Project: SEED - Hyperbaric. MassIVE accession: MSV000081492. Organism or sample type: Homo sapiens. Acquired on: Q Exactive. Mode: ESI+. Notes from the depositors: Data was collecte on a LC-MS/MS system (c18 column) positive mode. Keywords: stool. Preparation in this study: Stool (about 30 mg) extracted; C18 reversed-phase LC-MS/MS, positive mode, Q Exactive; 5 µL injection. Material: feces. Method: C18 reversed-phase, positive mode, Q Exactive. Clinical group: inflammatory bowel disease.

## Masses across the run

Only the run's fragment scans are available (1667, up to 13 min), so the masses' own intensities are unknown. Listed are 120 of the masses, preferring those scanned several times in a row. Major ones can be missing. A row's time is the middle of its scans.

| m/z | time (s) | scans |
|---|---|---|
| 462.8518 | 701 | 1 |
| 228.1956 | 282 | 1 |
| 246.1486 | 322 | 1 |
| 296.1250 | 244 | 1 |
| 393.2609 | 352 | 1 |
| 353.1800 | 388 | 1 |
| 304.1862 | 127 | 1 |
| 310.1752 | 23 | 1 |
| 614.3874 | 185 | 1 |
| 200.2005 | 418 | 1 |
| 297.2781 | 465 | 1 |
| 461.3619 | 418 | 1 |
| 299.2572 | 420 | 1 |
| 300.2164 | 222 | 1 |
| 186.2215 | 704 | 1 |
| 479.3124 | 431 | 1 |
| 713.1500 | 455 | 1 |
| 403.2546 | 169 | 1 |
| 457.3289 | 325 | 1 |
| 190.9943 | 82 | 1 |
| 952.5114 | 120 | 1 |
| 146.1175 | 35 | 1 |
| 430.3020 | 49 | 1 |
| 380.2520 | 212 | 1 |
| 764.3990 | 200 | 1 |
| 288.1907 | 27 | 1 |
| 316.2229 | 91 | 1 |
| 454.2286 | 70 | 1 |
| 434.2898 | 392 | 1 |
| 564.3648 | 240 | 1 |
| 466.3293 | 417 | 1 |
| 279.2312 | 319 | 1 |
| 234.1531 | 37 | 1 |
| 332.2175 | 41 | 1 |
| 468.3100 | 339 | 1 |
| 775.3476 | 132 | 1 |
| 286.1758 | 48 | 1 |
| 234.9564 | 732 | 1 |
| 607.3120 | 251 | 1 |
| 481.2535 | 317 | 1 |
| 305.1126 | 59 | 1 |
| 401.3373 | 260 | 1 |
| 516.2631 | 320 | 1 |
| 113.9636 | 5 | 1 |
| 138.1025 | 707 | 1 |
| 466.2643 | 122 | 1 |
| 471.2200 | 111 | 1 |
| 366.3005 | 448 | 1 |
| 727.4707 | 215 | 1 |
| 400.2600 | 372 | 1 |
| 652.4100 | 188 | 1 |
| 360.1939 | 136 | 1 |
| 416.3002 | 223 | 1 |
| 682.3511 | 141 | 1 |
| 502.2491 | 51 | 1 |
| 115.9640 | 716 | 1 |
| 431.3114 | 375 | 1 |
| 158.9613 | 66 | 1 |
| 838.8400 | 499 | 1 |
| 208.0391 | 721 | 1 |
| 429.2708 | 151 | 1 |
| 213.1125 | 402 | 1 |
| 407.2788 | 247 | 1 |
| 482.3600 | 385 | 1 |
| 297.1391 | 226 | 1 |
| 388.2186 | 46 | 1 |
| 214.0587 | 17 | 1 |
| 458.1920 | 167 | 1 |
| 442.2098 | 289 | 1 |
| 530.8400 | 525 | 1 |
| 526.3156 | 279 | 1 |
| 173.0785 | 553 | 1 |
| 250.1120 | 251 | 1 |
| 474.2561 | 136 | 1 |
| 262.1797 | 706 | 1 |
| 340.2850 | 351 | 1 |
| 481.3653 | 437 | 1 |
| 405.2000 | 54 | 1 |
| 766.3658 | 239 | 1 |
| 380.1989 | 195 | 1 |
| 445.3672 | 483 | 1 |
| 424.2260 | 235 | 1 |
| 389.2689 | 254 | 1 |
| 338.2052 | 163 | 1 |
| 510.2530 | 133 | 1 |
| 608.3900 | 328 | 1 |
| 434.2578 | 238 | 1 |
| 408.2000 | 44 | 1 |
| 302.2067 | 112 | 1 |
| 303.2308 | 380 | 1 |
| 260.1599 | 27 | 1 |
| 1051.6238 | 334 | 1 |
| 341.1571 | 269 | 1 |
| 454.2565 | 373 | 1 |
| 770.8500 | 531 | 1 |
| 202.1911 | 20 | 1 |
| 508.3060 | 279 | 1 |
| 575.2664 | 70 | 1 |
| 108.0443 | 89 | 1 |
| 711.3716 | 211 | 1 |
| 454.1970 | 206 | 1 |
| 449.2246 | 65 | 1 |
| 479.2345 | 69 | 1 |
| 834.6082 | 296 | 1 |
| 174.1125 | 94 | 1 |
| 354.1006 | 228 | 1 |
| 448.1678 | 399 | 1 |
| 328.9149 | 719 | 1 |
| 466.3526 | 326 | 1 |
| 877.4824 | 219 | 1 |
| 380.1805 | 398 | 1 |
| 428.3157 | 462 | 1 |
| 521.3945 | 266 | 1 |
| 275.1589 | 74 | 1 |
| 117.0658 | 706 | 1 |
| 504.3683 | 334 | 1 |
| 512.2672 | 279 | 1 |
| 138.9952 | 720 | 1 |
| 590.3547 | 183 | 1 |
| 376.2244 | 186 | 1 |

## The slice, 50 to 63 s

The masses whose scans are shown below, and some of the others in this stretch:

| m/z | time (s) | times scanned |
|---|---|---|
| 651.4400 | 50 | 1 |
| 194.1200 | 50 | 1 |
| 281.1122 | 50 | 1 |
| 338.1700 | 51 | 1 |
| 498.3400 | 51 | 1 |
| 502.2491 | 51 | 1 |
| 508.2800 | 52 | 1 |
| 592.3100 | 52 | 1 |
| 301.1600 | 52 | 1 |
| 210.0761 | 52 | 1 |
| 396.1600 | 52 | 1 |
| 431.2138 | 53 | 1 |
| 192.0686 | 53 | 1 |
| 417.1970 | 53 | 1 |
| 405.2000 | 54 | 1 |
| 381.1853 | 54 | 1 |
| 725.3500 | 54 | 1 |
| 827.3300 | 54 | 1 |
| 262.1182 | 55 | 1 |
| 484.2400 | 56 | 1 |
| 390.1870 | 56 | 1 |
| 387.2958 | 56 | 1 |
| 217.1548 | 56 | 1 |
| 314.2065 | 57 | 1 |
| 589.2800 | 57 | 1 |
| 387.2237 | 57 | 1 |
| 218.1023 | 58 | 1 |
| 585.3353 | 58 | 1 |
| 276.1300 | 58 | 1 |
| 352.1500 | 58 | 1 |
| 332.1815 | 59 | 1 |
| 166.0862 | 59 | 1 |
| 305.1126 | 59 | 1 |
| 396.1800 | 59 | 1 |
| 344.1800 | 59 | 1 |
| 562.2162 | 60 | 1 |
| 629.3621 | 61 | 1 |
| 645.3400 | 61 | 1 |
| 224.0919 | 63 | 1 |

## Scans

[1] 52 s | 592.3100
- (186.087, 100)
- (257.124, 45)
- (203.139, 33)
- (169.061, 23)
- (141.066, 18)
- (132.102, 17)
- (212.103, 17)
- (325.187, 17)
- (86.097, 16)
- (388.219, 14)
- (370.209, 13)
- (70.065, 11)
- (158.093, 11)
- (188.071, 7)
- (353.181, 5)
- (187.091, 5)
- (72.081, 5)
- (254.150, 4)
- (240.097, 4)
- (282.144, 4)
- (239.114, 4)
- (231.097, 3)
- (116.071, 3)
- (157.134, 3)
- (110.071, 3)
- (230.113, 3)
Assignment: Fragments with one fitting formula: 169.061 C7H9N2O3+, 158.093 C6H12N3O2+, 141.066 C6H9N2O2+, 132.102 C6H14NO2+, 86.097 C5H12N+, 70.065 C4H8N+. Often a marker: 86.097 (leucine or isoleucine immonium); isomers are possible.

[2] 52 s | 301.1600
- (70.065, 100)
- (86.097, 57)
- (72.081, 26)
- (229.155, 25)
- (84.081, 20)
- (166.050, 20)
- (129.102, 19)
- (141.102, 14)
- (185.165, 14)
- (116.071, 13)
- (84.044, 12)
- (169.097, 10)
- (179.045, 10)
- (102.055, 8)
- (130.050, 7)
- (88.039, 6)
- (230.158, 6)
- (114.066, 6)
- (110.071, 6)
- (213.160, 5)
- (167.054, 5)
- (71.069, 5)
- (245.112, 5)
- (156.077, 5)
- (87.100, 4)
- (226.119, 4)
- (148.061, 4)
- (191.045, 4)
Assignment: Fragments with one fitting formula: 141.102 C7H13N2O+, 130.050 C5H8NO3+, 114.066 C4H8N3O+, 110.071 C5H8N3+, 88.039 C3H6NO2+, 86.097 C5H12N+, 84.081 C5H10N+, 84.044 C4H6NO+, 72.081 C4H10N+, 70.065 C4H8N+. Often a marker: 86.097 (leucine or isoleucine immonium), 84.081 (lysine or pipecolate immonium), 70.065 (proline immonium); isomers are possible.

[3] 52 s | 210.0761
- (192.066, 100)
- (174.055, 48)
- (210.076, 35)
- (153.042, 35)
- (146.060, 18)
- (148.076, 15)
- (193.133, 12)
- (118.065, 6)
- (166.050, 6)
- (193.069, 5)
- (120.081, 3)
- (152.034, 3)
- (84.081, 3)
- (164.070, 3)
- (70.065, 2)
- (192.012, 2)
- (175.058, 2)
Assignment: Likely formula C10H11NO4 ([M+H]+, ion C10H12NO4+).
Assigned peaks: 118.065 = C8H8N+ (loss of C2H4O4); 146.060 = C9H8NO+ (loss of CH2O2 + H2O); 148.076 = C9H10NO+ (loss of CH2O3); 153.042 = C7H7NO3+•; 166.050 = C8H8NO3+ (loss of C2H4O); 174.055 = C10H8NO2+ (loss of 2 H2O); 192.066 = C10H10NO3+ (loss of H2O); 210.076 = precursor
Possible structures for C10H11NO4 [M+H]+ (probability): CC(=O)CNc1cc(C(=O)O)ccc1O (24%); something else (76%)

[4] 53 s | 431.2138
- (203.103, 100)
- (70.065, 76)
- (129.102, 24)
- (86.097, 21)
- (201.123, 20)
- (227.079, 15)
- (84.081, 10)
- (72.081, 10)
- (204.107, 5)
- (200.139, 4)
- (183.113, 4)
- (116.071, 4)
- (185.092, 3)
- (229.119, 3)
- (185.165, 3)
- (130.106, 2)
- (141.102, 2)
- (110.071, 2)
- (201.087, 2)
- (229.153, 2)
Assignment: Likely formula C18H30N4O8 ([M+H]+, ion C18H31N4O8+). Class: Polypeptides.
Assigned peaks: 70.065 = C4H8N+; 72.081 = C4H10N+; 84.081 = C5H10N+; 86.097 = C5H12N+; 129.102 = C6H13N2O+; 201.123 = C9H17N2O3+; 203.103 = C8H15N2O4+; 227.079 = C10H13NO5+•
Possible structures for C18H30N4O8 [M+H]+ (probability): CCC(C)C(NC(=O)C(N)CC(=O)O)C(=O)N1CCCC1C(=O)NC(CO)C(=O)O (in silico) (11%); CC(C)CC(NC(=O)C(N)CC(=O)O)C(=O)N1CCCC1C(=O)NC(CO)C(=O)O (in silico) (6%); something else (83%)

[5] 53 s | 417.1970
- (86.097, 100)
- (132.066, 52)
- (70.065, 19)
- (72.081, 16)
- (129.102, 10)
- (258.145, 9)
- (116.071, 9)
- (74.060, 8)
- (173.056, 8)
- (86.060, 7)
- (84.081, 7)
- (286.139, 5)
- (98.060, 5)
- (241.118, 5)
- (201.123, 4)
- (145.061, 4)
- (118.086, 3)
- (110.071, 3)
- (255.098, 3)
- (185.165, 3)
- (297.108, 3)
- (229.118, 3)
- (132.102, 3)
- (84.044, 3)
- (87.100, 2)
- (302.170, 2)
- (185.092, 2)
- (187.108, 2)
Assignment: Likely formula C17H28N4O8 ([M+H]+, ion C17H29N4O8+).
Assigned peaks: 70.065 = C4H8N+; 72.081 = C4H10N+; 74.060 = C3H8NO+; 84.081 = C5H10N+; 86.060 = C4H8NO+; 86.097 = C5H12N+; 98.060 = C5H8NO+; 116.071 = C5H10NO2+; 129.102 = C6H13N2O+; 132.066 = C5H10NO3+; 145.061 = C5H9N2O3+; 173.056 = C6H9N2O4+; 201.123 = C9H17N2O3+; 241.118 = C11H17N2O4+ (loss of C6H12N2O4); 258.145 = C11H20N3O4+ (loss of C6H9NO4); 286.139 = C12H20N3O5+ (loss of C5H9NO3)

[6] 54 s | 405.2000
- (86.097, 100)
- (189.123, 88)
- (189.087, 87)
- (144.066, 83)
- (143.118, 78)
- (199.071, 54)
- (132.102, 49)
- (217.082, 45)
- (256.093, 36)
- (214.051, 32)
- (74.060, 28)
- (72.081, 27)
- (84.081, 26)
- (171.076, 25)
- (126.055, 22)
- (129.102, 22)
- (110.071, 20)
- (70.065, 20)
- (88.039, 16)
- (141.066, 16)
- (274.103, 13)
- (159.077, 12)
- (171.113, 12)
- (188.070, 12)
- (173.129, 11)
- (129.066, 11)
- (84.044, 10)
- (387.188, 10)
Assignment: Likely formula C16H28N4O8 ([M+H]+, ion C16H29N4O8+).
Assigned peaks: 70.065 = C4H8N+; 72.081 = C4H10N+; 74.060 = C3H8NO+; 84.044 = C4H6NO+; 84.081 = C5H10N+; 86.097 = C5H12N+; 88.039 = C3H6NO2+; 110.071 = C5H8N3+; 126.055 = C6H8NO2+; 129.066 = C5H9N2O2+; 129.102 = C6H13N2O+; 132.102 = C6H14NO2+; 141.066 = C6H9N2O2+; 143.118 = C7H15N2O+; 144.066 = C6H10NO3+; 159.077 = C6H11N2O3+; 171.076 = C7H11N2O3+; 171.113 = C8H15N2O2+; 173.129 = C8H17N2O2+; 188.070 = C11H10NO2+; 189.087 = C7H13N2O4+; 189.123 = C8H17N2O3+; 199.071 = C8H11N2O4+; 217.082 = C8H13N2O5+ (loss of C8H16N2O3); 256.093 = C10H14N3O5+ (loss of C6H15NO3); 274.103 = C10H16N3O6+ (loss of C6H13NO2); 387.188 = C16H27N4O7+ (loss of H2O)

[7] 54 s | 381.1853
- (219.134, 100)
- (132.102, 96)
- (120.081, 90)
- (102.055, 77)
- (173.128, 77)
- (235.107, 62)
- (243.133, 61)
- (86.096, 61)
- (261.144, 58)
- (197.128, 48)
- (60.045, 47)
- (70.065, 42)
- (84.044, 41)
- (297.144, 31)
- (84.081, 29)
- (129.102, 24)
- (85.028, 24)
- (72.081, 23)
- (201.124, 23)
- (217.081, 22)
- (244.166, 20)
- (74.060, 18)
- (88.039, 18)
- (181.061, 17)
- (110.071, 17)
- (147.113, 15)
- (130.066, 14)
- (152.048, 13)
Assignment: Likely formula C15H28N2O9 ([M+H]+, ion C15H29N2O9+).
Assigned peaks: 60.045 = C2H6NO+; 70.065 = C4H8N+; 72.081 = C4H10N+; 74.060 = C3H8NO+; 84.044 = C4H6NO+; 84.081 = C5H10N+; 85.028 = C4H5O2+; 86.096 = C5H12N+; 88.039 = C3H6NO2+; 102.055 = C4H8NO2+; 120.081 = C8H10N+; 129.102 = C6H13N2O+; 130.066 = C9H8N+; 132.102 = C6H14NO2+; 147.113 = C6H15N2O2+; 152.048 = C8H8O3+•; 173.128 = C8H17N2O2+; 181.061 = C8H9N2O3+; 197.128 = C10H17N2O2+ (loss of C5H12O7); 201.124 = C9H17N2O3+ (loss of C6H12O6); 219.134 = C9H19N2O4+ (loss of C6H10O5); 235.107 = C12H15N2O3+; 243.133 = C11H19N2O4+ (loss of C4H10O5); 261.144 = C11H21N2O5+ (loss of C4H8O4); 297.144 = C14H21N2O5+

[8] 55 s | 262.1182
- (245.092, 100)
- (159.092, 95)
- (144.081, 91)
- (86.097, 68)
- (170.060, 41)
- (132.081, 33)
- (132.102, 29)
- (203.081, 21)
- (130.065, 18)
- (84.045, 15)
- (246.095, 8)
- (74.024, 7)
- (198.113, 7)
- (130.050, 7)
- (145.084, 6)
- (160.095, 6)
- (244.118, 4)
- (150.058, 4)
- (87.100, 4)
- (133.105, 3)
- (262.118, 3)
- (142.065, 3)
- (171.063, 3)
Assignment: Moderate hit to Trp-gly, NC(Cc1c[nH]c2ccccc12)C(=O)NCC(=O)O; C13H15N3O3 as [M+H]+. The formula is firmer than the structure.
Assigned peaks: 74.024 = C2H4NO2+ (loss of C11H12N2O); 130.065 = C9H8N+ (loss of C4H8N2O3); 132.081 = C9H10N+ (loss of C4H6N2O3); 142.065 = C10H8N+ (loss of C3H8N2O3); 144.081 = C10H10N+ (loss of C3H6N2O3); 159.092 = C10H11N2+ (loss of C3H5NO3); 170.060 = C11H8NO+ (loss of C2H8N2O2); 203.081 = C11H11N2O2+ (loss of C2H5NO); 245.092 = C13H13N2O3+ (loss of NH3); 262.118 = precursor

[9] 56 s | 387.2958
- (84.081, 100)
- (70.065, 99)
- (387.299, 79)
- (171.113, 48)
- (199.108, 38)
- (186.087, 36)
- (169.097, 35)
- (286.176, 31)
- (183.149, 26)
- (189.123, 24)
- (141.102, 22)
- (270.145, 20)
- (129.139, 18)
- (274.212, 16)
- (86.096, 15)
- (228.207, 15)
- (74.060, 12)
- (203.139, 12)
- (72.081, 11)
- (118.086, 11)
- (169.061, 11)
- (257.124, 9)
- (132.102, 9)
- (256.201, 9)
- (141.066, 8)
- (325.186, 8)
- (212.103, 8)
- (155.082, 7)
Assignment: Best ion formula, uncertain: C19H39N4O4+. A better scan would help confirm this.
Assigned peaks: 70.065 = C4H8N+; 72.081 = C4H10N+; 74.060 = C3H8NO+; 84.081 = C5H10N+; 86.096 = C5H12N+; 118.086 = C5H12NO2+; 129.139 = C7H17N2+; 132.102 = C6H14NO2+; 141.066 = C6H9N2O2+; 141.102 = C7H13N2O+; 155.082 = C7H11N2O2+; 169.061 = C7H9N2O3+; 169.097 = C8H13N2O2+; 171.113 = C8H15N2O2+; 183.149 = C10H19N2O+; 186.087 = C7H12N3O3+; 189.123 = C8H17N2O3+ (loss of C11H22N2O); 199.108 = C9H15N2O3+ (loss of C10H24N2O); 203.139 = C9H19N2O3+ (loss of C10H20N2O); 212.103 = C9H14N3O3+; 228.207 = C12H26N3O+ (loss of C7H13NO3); 256.201 = C13H26N3O2+ (loss of C6H13NO2); 274.212 = C13H28N3O3+ (loss of C6H11NO); 286.176 = C13H24N3O4+ (loss of C6H15N); 387.299 = precursor

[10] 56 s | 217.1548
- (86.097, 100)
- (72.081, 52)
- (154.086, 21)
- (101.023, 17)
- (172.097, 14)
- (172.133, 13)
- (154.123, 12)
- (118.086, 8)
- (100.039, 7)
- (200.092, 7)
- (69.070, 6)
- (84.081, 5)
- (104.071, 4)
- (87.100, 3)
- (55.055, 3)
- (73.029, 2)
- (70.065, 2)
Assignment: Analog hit: H-Leu-Ile-OH | CCC(C)C(NC(=O)C(N)CC(C)C)C(=O)O | [M+H]+ | delta -28.0313 | -C2H4. (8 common, 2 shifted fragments) So [M+H]+ of C10H20N2O3. The scaffold is a hypothesis.
Assigned peaks: 55.055 = C4H7+ (loss of C6H14N2O3); 69.070 = C5H9+ (loss of C5H12N2O3); 70.065 = C4H8N+ (loss of C6H13NO3); 72.081 = C4H10N+ (loss of C6H11NO3); 84.081 = C5H10N+ (loss of C5H11NO3); 86.097 = C5H12N+ (loss of C5H9NO3); 104.071 = C4H10NO2+ (loss of C6H11NO); 118.086 = C5H12NO2+ (loss of C5H9NO)

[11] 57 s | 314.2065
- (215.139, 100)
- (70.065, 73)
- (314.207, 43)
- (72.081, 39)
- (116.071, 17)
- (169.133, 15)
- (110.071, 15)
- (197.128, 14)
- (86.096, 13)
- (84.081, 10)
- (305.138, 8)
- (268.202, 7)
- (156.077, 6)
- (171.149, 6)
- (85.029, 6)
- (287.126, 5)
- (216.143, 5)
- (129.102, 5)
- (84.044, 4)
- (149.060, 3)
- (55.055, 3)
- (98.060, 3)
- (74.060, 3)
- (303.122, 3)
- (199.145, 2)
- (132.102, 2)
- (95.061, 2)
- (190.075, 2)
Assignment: Likely formula C15H27N3O4 ([M+H]+, ion C15H28N3O4+).
Assigned peaks: 70.065 = C4H8N+; 72.081 = C4H10N+; 84.081 = C5H10N+; 85.029 = C4H5O2+; 86.096 = C5H12N+; 110.071 = C5H8N3+; 116.071 = C5H10NO2+ (loss of C10H18N2O2); 129.102 = C6H13N2O+ (loss of C9H15NO3); 156.077 = C6H10N3O2+ (loss of C9H18O2); 169.133 = C9H17N2O+ (loss of C6H11NO3); 171.149 = C9H19N2O+ (loss of C6H9NO3); 197.128 = C10H17N2O2+ (loss of C5H11NO2); 215.139 = C10H19N2O3+ (loss of C5H9NO); 268.202 = C14H26N3O2+ (loss of CH2O2); 314.207 = precursor
Possible structures for C15H27N3O4 [M+H]+ (probability): Val-Pro-Val, CC(C)C(N)C(=O)N1CCCC1C(=O)NC(C(=O)O)C(C)C (22%); Pro-Val-Val, CC(C)C(NC(=O)C(NC(=O)C1CCCN1)C(C)C)C(=O)O (8%); Val-Val-Pro, CC(C)C(N)C(=O)NC(C(=O)N1CCCC1C(=O)O)C(C)C (6%); something else (64%)

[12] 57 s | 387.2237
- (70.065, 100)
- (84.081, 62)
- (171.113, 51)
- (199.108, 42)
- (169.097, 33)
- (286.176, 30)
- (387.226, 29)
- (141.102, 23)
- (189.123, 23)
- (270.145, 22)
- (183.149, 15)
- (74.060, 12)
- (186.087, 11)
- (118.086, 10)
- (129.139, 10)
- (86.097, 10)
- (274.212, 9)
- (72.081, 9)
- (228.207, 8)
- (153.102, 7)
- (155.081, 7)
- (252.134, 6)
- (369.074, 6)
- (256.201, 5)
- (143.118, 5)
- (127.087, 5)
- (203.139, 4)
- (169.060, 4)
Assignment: Likely formula C17H30N4O6 ([M+H]+, ion C17H31N4O6+).
Assigned peaks: 70.065 = C4H8N+; 72.081 = C4H10N+; 74.060 = C3H8NO+; 84.081 = C5H10N+; 86.097 = C5H12N+; 118.086 = C5H12NO2+; 127.087 = C6H11N2O+; 129.139 = C7H17N2+; 141.102 = C7H13N2O+; 143.118 = C7H15N2O+; 153.102 = C8H13N2O+; 155.081 = C7H11N2O2+; 169.097 = C8H13N2O2+; 171.113 = C8H15N2O2+; 183.149 = C10H19N2O+; 186.087 = C7H12N3O3+; 189.123 = C8H17N2O3+ (loss of C9H14N2O3); 199.108 = C9H15N2O3+ (loss of C8H16N2O3); 203.139 = C9H19N2O3+ (loss of C8H12N2O3); 228.207 = C12H26N3O+ (loss of C5H5NO5); 252.134 = C12H18N3O3+ (loss of C5H13NO3); 256.201 = C13H26N3O2+ (loss of C4H5NO4); 270.145 = C12H20N3O4+ (loss of C5H11NO2); 274.212 = C13H28N3O3+ (loss of C4H3NO3); 286.176 = C13H24N3O4+ (loss of C4H7NO2); 387.226 = precursor
Possible structures for C17H30N4O6 [M+H]+ (probability): CC(NC(=O)C1CCCN1C(=O)C(N)C(C)O)C(=O)NC(C(=O)O)C(C)C (in silico) (20%); something else (80%)

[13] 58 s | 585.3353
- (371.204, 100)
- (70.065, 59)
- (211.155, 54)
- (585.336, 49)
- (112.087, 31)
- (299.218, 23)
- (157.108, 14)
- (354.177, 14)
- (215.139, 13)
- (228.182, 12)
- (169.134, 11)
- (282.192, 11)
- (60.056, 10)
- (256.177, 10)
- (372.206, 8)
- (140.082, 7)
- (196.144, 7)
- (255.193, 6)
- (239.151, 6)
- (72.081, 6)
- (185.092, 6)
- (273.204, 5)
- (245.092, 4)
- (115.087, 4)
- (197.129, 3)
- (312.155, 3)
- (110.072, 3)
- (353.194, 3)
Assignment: Likely formula C25H44N8O8 ([M+H]+, ion C25H45N8O8+).
Assigned peaks: 70.065 = C4H8N+; 72.081 = C4H10N+; 112.087 = C5H10N3+; 140.082 = C6H10N3O+; 157.108 = C6H13N4O+; 169.134 = C9H17N2O+; 185.092 = C8H13N2O3+; 196.144 = C10H18N3O+; 211.155 = C10H19N4O+; 215.139 = C10H19N2O3+; 228.182 = C10H22N5O+; 239.151 = C11H19N4O2+; 255.193 = C11H23N6O+; 256.177 = C11H22N5O2+; 273.204 = C11H25N6O2+; 299.218 = C13H27N6O2+; 354.177 = C15H24N5O5+; 371.204 = C15H27N6O5+; 585.336 = precursor
Possible structures for C25H44N8O8 [M+H]+ (probability): CC(C)C(NC(=O)C1CCCN1C(=O)C(CC(=O)O)NC(=O)C(NC(=O)C(N)CCCNC(=N)N)C(C)C)C(=O)O (in silico) (16%); something else (84%)

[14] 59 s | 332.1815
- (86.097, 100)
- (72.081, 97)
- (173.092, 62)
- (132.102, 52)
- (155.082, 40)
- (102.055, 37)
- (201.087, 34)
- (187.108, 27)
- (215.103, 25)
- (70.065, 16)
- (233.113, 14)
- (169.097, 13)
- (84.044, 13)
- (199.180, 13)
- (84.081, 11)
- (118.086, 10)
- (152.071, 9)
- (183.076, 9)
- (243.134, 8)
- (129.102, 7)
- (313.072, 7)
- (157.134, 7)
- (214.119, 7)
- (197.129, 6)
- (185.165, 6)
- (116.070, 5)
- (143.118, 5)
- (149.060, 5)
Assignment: Likely formula C14H25N3O6 ([M+H]+, ion C14H26N3O6+).
Assigned peaks: 70.065 = C4H8N+; 72.081 = C4H10N+; 84.044 = C4H6NO+; 84.081 = C5H10N+; 86.097 = C5H12N+; 102.055 = C4H8NO2+; 116.070 = C5H10NO2+; 118.086 = C5H12NO2+; 129.102 = C6H13N2O+; 132.102 = C6H14NO2+; 143.118 = C7H15N2O+ (loss of C7H11NO5); 149.060 = C9H9O2+; 152.071 = C8H10NO2+ (loss of C6H16N2O4); 155.082 = C7H11N2O2+ (loss of C7H15NO4); 157.134 = C8H17N2O+ (loss of C6H9NO5); 169.097 = C8H13N2O2+ (loss of C6H13NO4); 173.092 = C7H13N2O3+ (loss of C7H13NO3); 183.076 = C8H11N2O3+ (loss of C6H15NO3); 185.165 = C10H21N2O+ (loss of C4H5NO5); 187.108 = C8H15N2O3+ (loss of C6H11NO3); 197.129 = C10H17N2O2+ (loss of C4H9NO4); 199.180 = C11H23N2O+ (loss of C3H3NO5); 201.087 = C8H13N2O4+ (loss of C6H13NO2); 214.119 = C9H16N3O3+ (loss of C5H10O3); 215.103 = C9H15N2O4+ (loss of C5H11NO2); 233.113 = C9H17N2O5+ (loss of C5H9NO); 243.134 = C11H19N2O4+ (loss of C3H7NO2)
Possible structures for C14H25N3O6 [M+H]+ (probability): Asp-Val-Val, CC(C)C(NC(=O)C(NC(=O)C(N)CC(=O)O)C(C)C)C(=O)O (14%); something else (86%)

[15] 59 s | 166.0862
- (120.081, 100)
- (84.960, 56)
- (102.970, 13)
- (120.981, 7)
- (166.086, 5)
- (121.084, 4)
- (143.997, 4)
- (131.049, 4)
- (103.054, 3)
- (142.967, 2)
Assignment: Likely formula C9H11NO2 ([M+H]+, ion C9H12NO2+).
Assigned peaks: 120.081 = C8H10N+ (loss of CH2O2); 166.086 = precursor
Possible structures for C9H11NO2 [M+H]+ (probability): Phenylalanine, NC(Cc1ccccc1)C(=O)O (41%); something else (59%)

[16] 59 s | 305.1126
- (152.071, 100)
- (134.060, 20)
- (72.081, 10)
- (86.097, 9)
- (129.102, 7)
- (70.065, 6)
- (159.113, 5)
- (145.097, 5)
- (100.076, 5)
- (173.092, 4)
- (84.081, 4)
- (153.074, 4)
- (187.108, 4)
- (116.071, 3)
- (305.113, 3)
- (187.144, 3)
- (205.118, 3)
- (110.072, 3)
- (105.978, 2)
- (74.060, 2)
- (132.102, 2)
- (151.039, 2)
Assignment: Likely formula C15H16N2O5 ([M+H]+, ion C15H17N2O5+).
Assigned peaks: 70.065 = C4H8N+; 72.081 = C4H10N+; 84.081 = C5H10N+; 86.097 = C5H12N+; 100.076 = C5H10NO+; 134.060 = C8H8NO+ (loss of C7H9NO4); 152.071 = C8H10NO2+ (loss of C7H7NO3); 173.092 = C7H13N2O3+ (loss of C8H4O2); 305.113 = precursor

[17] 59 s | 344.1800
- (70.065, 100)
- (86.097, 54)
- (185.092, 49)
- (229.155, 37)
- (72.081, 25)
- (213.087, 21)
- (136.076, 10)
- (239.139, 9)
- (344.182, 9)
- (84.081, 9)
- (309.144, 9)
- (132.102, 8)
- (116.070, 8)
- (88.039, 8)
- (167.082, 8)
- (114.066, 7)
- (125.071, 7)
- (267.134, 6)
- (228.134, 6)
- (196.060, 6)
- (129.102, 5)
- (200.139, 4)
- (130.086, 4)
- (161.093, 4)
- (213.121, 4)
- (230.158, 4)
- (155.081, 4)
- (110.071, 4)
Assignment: Tentatively Asp-Pro-Ile, CCC(C)C(NC(=O)C1CCCN1C(=O)C(N)CC(=O)O)C(=O)O or a related isomer (C15H25N3O6, [M+H]+).
Assigned peaks: 70.065 = C4H8N+; 72.081 = C4H10N+; 84.081 = C5H10N+; 86.097 = C5H12N+; 88.039 = C3H6NO2+; 114.066 = C4H8N3O+; 116.070 = C5H10NO2+; 125.071 = C6H9N2O+; 129.102 = C6H13N2O+; 130.086 = C6H12NO2+; 132.102 = C6H14NO2+; 136.076 = C8H10NO+; 161.093 = C6H13N2O3+ (loss of C9H13NO3); 167.082 = C8H11N2O2+ (loss of C7H15NO4); 185.092 = C8H13N2O3+ (loss of C7H13NO3); 196.060 = C9H10NO4+ (loss of C6H16N2O2); 200.139 = C9H18N3O2+ (loss of C6H8O4); 213.087 = C9H13N2O4+ (loss of C6H13NO2); 228.134 = C10H18N3O3+ (loss of C5H8O3); 229.155 = C11H21N2O3+ (loss of C4H5NO3); 239.139 = C12H19N2O3+ (loss of C3H7NO3); 267.134 = C13H19N2O4+ (loss of C2H7NO2); 309.144 = C15H21N2O5+ (loss of H2O + NH3); 344.182 = precursor
Possible structures for C15H25N3O6 [M+H]+ (probability): Asp-Pro-Ile, CCC(C)C(NC(=O)C1CCCN1C(=O)C(N)CC(=O)O)C(=O)O (21%); Asp-Pro-Leu, CC(C)CC(NC(=O)C1CCCN1C(=O)C(N)CC(=O)O)C(=O)O (16%); something else (63%)

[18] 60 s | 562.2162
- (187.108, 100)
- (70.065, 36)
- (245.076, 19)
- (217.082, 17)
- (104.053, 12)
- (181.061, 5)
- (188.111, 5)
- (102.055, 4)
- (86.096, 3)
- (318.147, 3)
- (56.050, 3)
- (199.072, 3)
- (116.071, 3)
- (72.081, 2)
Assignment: Likely formula C22H35N5O10S ([M+H]+, ion C22H36N5O10S+).
Assigned peaks: 70.065 = C4H8N+; 104.053 = C4H10NS+; 181.061 = C8H9N2O3+; 187.108 = C8H15N2O3+; 217.082 = C8H13N2O5+; 245.076 = C9H13N2O6+
Possible structures for C22H35N5O10S [M+H]+ (probability): CSCCC(NC(=O)C(CCC(=O)O)NC(=O)C(N)CC(=O)O)C(=O)N1CCCC1C(=O)NC(C)C(=O)O (in silico) (16%); something else (84%)

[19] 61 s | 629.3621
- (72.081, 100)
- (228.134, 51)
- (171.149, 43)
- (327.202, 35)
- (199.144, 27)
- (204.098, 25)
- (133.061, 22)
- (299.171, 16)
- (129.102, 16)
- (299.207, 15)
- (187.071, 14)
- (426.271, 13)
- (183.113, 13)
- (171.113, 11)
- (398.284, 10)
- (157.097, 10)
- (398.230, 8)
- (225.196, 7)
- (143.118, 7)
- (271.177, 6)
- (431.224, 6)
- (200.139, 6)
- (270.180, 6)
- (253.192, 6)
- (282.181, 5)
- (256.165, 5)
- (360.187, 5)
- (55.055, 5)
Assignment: Fragments with one fitting formula: 171.149 C9H19N2O+, 171.113 C8H15N2O2+, 157.097 C7H13N2O2+, 143.118 C7H15N2O+, 129.102 C6H13N2O+, 72.081 C4H10N+.

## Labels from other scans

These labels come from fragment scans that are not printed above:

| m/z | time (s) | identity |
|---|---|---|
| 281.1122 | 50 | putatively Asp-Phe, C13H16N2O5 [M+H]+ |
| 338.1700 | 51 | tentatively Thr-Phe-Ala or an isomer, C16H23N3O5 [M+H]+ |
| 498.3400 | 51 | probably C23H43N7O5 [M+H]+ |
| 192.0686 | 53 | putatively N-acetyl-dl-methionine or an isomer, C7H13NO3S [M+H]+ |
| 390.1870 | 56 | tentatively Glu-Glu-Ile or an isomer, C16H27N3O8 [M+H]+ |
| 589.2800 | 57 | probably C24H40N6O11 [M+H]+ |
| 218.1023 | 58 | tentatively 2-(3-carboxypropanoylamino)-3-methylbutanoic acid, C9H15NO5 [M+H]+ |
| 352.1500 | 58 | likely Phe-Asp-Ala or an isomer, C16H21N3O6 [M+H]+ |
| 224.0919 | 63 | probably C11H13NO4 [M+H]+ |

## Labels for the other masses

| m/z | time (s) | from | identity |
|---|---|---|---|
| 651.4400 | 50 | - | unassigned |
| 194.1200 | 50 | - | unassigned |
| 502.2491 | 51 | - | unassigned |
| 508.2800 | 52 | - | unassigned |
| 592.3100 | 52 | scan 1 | unassigned |
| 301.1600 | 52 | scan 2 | unassigned |
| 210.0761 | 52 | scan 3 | probably C10H11NO4 [M+H]+ |
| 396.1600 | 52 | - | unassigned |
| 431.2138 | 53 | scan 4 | probably C18H30N4O8 [M+H]+ |
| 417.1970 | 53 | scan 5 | probably C17H28N4O8 [M+H]+ |
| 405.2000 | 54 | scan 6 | probably C16H28N4O8 [M+H]+ |
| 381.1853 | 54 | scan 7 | probably C15H28N2O9 [M+H]+ |
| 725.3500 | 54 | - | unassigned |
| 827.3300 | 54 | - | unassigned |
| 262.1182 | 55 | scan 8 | tentatively Trp-gly or an isomer, C13H15N3O3 [M+H]+ |
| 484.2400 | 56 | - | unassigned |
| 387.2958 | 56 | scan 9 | tentatively C19H39N4O4+ |
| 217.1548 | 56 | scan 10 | probably C10H20N2O3 [M+H]+ |
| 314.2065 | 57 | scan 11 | probably C15H27N3O4 [M+H]+ |
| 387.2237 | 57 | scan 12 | probably C17H30N4O6 [M+H]+ |
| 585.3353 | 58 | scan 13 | probably C25H44N8O8 [M+H]+ |
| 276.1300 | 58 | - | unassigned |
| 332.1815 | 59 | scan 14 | probably C14H25N3O6 [M+H]+ |
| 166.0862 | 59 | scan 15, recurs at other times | probably C9H11NO2 [M+H]+ (perhaps background, or a peak's tail) |
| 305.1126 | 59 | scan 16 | probably C15H16N2O5 [M+H]+ |
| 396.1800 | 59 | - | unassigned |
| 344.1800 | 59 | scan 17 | tentatively Asp-Pro-Ile or an isomer, C15H25N3O6 [M+H]+ |
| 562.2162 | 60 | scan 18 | probably C22H35N5O10S [M+H]+ |
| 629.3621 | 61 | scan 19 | unassigned |
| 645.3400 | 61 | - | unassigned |